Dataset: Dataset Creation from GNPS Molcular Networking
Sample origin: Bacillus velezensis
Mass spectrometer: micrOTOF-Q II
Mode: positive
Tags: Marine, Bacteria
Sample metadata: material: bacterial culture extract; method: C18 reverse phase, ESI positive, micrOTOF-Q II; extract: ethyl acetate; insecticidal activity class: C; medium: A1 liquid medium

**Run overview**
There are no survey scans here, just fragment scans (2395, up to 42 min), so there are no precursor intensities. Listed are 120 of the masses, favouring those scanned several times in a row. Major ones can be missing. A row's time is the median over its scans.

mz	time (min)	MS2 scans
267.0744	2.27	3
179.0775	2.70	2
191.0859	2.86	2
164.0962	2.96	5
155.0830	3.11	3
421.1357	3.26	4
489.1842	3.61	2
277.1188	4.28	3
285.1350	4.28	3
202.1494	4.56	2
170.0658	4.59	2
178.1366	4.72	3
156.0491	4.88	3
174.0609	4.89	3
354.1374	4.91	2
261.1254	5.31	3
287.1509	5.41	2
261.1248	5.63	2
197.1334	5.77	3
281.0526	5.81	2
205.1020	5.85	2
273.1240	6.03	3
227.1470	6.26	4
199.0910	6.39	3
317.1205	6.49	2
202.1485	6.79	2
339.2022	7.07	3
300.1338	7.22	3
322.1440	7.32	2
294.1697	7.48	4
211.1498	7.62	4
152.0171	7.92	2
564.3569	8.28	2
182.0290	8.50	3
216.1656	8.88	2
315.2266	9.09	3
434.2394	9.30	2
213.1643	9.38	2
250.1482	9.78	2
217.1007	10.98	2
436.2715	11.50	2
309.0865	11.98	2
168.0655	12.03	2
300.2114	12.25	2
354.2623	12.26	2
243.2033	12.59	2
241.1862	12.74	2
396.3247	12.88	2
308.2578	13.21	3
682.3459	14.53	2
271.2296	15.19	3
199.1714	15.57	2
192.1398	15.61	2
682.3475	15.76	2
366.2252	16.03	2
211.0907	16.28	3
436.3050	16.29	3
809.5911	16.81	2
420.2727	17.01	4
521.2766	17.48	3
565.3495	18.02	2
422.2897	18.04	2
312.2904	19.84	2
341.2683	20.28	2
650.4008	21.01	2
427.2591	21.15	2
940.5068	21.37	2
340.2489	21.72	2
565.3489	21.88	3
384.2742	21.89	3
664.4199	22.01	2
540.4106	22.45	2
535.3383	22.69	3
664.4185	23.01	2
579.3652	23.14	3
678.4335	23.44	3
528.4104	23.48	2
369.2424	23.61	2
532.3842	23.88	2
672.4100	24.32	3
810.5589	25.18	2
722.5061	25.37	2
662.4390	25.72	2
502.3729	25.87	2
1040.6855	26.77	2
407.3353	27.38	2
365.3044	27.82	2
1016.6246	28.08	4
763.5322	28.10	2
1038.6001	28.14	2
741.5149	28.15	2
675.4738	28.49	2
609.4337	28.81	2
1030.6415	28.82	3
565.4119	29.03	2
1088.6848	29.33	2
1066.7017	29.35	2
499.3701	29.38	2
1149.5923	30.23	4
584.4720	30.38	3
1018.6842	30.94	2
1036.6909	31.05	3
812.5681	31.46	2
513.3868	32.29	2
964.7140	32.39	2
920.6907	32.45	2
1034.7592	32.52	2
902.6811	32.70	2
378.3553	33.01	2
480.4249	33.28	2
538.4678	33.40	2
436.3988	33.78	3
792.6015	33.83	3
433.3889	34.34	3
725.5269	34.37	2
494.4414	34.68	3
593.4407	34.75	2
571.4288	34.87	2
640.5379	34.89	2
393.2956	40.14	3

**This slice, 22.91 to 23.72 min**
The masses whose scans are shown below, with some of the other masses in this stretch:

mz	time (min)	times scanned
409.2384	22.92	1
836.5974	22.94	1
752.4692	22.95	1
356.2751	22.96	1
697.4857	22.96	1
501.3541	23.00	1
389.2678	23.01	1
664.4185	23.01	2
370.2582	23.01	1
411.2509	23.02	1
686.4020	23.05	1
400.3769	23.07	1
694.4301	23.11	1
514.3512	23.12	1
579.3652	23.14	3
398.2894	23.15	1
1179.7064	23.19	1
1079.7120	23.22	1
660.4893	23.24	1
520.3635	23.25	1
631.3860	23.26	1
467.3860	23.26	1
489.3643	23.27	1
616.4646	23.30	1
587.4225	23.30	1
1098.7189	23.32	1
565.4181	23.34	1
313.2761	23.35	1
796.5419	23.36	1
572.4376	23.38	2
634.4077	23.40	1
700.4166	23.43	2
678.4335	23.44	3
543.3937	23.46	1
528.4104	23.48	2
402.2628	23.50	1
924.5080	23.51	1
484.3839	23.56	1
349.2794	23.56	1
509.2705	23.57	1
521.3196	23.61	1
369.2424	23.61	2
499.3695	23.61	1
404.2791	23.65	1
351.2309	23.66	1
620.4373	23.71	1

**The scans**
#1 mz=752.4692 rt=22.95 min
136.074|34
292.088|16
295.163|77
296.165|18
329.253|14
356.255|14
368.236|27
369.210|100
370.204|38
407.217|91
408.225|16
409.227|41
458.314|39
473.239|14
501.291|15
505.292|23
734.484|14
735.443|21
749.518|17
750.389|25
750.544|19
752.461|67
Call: Losses from the precursor: NH3 to 735.443. Formula candidates: C37H71NO12P+ 0.30; C39H66N3O11+ 0.14. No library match.

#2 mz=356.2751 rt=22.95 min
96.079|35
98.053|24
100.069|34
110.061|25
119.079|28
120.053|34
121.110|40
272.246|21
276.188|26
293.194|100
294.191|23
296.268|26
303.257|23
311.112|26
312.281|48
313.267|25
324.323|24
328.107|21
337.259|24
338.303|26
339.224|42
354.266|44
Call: Losses from the precursor: HNCO to 313.267, CO2 to 312.281. Small ions: 119.079 C4H11N2O2+, 110.061 C6H8NO+. No formula scored well. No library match.

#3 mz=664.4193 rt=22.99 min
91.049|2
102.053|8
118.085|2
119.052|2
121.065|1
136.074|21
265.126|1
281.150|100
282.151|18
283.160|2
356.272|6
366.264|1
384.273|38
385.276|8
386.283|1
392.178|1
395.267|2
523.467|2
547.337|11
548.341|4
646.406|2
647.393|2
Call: Formula candidates: C40H58NO7+ 0.56. Under C40H58NO7+: peaks explained: 547.337 C35H47O5+, 384.273 C21H38NO5+, 281.150 C19H21O2+, 136.074 C8H10NO+, 102.053 C4H8NO2+. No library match.

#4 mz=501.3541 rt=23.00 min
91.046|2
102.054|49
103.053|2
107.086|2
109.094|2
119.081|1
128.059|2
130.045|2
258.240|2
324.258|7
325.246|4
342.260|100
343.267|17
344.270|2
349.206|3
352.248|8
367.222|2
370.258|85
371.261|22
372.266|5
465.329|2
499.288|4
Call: Small ions: 102.054 C4H8NO2+. Formula candidates: C26H49N2O7+ 0.24. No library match.

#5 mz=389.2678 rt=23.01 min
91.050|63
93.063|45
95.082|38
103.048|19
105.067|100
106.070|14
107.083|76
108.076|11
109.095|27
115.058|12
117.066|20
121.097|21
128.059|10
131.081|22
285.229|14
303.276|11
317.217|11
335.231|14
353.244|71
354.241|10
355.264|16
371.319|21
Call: Ion formula probably C24H37O4+. Much of the strong signal is not assigned to this ion.

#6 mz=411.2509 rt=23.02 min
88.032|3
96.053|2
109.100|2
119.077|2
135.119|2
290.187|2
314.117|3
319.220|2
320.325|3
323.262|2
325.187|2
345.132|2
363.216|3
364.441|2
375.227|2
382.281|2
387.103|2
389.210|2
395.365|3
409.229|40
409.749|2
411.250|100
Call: Ion formula probably C24H36NaO4+. Another ion of the same compound would help confirm this.

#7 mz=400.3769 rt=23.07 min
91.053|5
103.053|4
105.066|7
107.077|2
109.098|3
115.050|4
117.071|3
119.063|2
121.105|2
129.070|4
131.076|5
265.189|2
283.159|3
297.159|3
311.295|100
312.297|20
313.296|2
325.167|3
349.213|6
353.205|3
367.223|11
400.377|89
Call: Formula candidates: C24H50NO3+ 0.28. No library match.

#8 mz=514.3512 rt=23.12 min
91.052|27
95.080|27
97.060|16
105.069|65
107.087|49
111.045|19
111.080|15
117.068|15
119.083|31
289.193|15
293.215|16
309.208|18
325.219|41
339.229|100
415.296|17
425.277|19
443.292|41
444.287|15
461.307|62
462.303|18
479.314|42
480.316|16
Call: Losses from the precursor: H2O + NH3 to 479.314. Small ions: 111.045 C6H7O2+, 107.087 C8H11+. Formula candidates: C31H48NO5+ 0.35. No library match.

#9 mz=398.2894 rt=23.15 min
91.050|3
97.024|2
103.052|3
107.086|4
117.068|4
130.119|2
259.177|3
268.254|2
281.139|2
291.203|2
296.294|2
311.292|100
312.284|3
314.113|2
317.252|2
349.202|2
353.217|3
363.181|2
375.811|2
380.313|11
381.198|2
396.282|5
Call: Formula candidates: C22H40NO5+ 0.47. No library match.

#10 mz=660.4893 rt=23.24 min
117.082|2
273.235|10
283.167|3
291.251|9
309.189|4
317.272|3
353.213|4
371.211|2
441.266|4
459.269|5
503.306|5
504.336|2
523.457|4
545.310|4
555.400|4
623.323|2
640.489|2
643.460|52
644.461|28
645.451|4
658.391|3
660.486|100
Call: Ion formula probably C32H70NO12+. This scan alone may not settle the call.
Assigned peaks: 660.486 precursor; 644.461 C31H66NO12+ (CH4 lost); 643.460 C32H67O12+ (NH3 lost); 503.306 C22H47O12+ (C10H23N lost); 309.189 C14H29O7+; 291.251 C16H35O4+; 283.167 C19H23O2+

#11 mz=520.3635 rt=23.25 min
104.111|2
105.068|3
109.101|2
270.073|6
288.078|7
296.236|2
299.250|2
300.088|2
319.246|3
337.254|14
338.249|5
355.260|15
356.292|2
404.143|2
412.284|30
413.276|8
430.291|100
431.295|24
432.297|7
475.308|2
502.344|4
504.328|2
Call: Formula candidates: C30H50NO6+ 0.53. Under C30H50NO6+: fragments: 430.291 C26H40NO4+, 355.260 C24H35O2+, 338.249 C16H36NO6+, 337.254 C17H37O6+. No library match.

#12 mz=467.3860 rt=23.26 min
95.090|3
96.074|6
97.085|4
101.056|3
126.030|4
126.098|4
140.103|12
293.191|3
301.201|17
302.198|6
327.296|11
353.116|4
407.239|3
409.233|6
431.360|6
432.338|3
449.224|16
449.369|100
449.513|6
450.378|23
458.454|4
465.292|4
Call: Losses from the precursor: H2O to 449.369. Formula candidates: C27H51N2O4+ 0.09. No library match.

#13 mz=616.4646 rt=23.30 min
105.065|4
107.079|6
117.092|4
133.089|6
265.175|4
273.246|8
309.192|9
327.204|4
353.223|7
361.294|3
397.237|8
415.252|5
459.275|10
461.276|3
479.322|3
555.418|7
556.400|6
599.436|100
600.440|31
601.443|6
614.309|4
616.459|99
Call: Ion C30H66NO11+, likely [M+NH4]+ of C30H62O11; structure open. This scan alone may not settle the call.
Assigned peaks: 616.459 precursor; 599.436 C30H63O11+ (NH3 lost); 556.400 C27H58NO10+ (C3H8O lost); 459.275 C20H43O11+ (C10H23N lost); 415.252 C18H39O10+; 117.092 C6H13O2+
Ranked candidates for C30H62O11 [M+NH4]+: CCCCCCCCCCOCCOCCOCCOCCOCCOCCOCCOCCOCCOCCO, p=47%; other, p=53%

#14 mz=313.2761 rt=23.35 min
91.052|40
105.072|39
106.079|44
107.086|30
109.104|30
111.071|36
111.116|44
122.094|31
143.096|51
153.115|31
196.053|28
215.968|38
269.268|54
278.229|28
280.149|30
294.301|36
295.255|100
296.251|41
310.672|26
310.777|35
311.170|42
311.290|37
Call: Small ions: 111.116 C8H15+, 107.086 C8H11+. No formula scored well. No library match.

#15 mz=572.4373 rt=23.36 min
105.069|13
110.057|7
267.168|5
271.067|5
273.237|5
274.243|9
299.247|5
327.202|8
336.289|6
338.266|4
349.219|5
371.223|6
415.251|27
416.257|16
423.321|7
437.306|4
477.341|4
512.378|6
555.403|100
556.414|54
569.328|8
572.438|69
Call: Ion C28H62NO10+, likely [M+NH4]+ of C28H58O10; structure open. Class: Organooxygen compounds. This scan alone may not settle the call.
Assigned peaks: 572.438 precursor; 555.403 C28H59O10+ (NH3 lost); 512.378 C25H54NO9+ (C3H8O lost); 477.341 C25H49O8+; 415.251 C18H39O10+ (C10H23N lost); 371.223 C16H35O9+; 327.202 C14H31O8+; 105.069 C8H9+
Ranked candidates for C28H58O10 [M+NH4]+: CCCCCCCCCCOCCOCCOCCOCCOCCOCCOCCOCCOCCO, p=40%; CC(C)CCCCCCCOCCOCCOCCOCCOCCOCCOCCOCCOCCO, p=3%; other, p=57%

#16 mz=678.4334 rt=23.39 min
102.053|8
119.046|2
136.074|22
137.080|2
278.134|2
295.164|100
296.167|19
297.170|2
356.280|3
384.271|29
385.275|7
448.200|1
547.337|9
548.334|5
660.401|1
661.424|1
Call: Ion C36H60N3O9+, likely [M+H]+ of C36H59N3O9; structure open.
Assigned peaks: 295.164 C15H23N2O4+; 136.074 C8H10NO+; 102.053 C4H8NO2+

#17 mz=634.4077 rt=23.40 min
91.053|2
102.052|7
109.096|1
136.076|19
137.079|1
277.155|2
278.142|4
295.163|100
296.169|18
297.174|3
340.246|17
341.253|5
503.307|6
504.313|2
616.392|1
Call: Ion formula probably C34H56N3O8+.
Assigned peaks: 295.163 C15H23N2O4+; 136.076 C8H10NO+
Ranked candidates for C34H55N3O8 [M+H]+: CCCCCCCCCCCCCC(=O)NC(CCC(=O)O)C(=O)NC(CC(C)C)C(=O)NC(Cc1ccc(O)cc1)C(=O)O (in silico), p=10%; other, p=90%

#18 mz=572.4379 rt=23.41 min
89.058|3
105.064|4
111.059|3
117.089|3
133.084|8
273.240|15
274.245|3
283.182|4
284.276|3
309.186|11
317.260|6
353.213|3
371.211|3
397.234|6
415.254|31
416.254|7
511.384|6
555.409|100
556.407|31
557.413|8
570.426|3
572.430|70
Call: Composition C28H62NO10+; not identified further.
Assigned peaks: 556.407 C27H58NO10+ (CH4 lost); 555.409 C28H59O10+ (NH3 lost); 511.384 C26H55O9+ (C2H7NO lost); 415.254 C18H39O10+ (C10H23N lost); 273.240 C16H33O3+; 133.084 C6H13O3+

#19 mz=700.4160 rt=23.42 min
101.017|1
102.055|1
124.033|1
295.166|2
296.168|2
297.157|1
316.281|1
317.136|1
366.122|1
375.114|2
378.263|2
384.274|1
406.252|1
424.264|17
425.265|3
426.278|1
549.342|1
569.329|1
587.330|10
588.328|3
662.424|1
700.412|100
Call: Comes out with scan 16, and together they fit one molecule, C36H59N3O9, as [M+H]+ there and [M+Na]+ here. So this ion is probably C36H59N3NaO9+.
Assigned peaks: 700.412 precursor; 316.281 C18H38NO3+; 296.168 C12H26NO7+; 102.055 C4H8NO2+

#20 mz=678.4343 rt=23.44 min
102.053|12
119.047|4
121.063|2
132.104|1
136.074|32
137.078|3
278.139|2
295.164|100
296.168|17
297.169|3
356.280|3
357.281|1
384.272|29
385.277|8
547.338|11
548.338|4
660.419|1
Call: Ion C36H60N3O9+, likely [M+H]+ of C36H59N3O9; structure open.
Assigned peaks: 548.338 C34H46NO5+; 295.164 C15H23N2O4+; 136.074 C8H10NO+; 102.053 C4H8NO2+

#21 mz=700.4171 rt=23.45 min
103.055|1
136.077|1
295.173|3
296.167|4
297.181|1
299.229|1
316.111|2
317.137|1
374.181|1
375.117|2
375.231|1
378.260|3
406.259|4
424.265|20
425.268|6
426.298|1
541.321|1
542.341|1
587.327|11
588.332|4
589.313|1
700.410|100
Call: Appears at about the same time as scan 16, and together they fit one molecule, C36H59N3O9, as [M+H]+ there and [M+Na]+ here. The ion is then C36H59N3NaO9+.
Assigned peaks: 700.410 precursor; 296.167 C12H26NO7+; 295.173 C13H27O7+; 136.077 C8H10NO+

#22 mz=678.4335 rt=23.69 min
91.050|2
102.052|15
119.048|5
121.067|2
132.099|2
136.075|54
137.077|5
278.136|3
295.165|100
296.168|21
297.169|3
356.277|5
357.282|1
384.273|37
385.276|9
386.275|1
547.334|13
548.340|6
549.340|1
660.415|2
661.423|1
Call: Ion C36H60N3O9+, likely [M+H]+ of C36H59N3O9; structure open.
Assigned peaks: 356.277 C20H38NO4+; 136.075 C8H10NO+; 119.048 C8H7O+

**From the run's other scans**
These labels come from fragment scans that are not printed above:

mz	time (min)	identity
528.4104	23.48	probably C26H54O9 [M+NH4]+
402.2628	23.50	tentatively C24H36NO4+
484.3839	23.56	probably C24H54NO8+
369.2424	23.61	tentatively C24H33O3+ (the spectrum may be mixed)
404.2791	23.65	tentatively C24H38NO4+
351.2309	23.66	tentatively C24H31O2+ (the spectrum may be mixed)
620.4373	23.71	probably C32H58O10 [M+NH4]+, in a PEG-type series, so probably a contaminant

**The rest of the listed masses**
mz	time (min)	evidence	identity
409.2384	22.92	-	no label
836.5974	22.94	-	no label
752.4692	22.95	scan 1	no label
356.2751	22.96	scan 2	no label
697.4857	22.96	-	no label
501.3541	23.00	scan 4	no label
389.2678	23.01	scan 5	tentatively C24H37O4+ (the spectrum may be mixed)
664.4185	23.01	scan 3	no label
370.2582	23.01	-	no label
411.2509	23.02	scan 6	tentatively C24H36NaO4+
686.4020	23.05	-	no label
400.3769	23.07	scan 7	no label
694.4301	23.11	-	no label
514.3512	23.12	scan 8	no label
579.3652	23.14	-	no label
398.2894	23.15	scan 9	no label
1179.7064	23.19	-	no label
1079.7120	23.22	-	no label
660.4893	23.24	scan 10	tentatively C32H70NO12+
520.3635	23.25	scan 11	no label
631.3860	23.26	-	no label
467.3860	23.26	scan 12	no label
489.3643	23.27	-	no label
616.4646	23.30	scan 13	probably C30H62O11 [M+NH4]+
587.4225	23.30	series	probably an ethoxylated polymer, in a series with steps of C2H4O
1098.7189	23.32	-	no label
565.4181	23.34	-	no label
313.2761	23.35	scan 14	no label
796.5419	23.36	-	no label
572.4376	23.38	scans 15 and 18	probably C28H58O10 [M+NH4]+
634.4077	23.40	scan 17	tentatively C34H56N3O8+
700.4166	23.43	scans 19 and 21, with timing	probably [M+Na]+ of the molecule that gives 678.4335 (C36H59N3O9)
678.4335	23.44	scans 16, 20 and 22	probably C36H59N3O9 [M+H]+
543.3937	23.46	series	probably an ethoxylated polymer, in a series with steps of C2H4O
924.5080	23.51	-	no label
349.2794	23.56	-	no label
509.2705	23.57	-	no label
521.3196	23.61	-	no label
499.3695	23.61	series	probably an ethoxylated polymer, in a series with steps of C2H4O

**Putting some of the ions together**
- At 23.44 min, 2 masses probably come from one molecule, C36H59N3O9: 678.4335 [M+H]+ and 700.4166 [M+Na]+.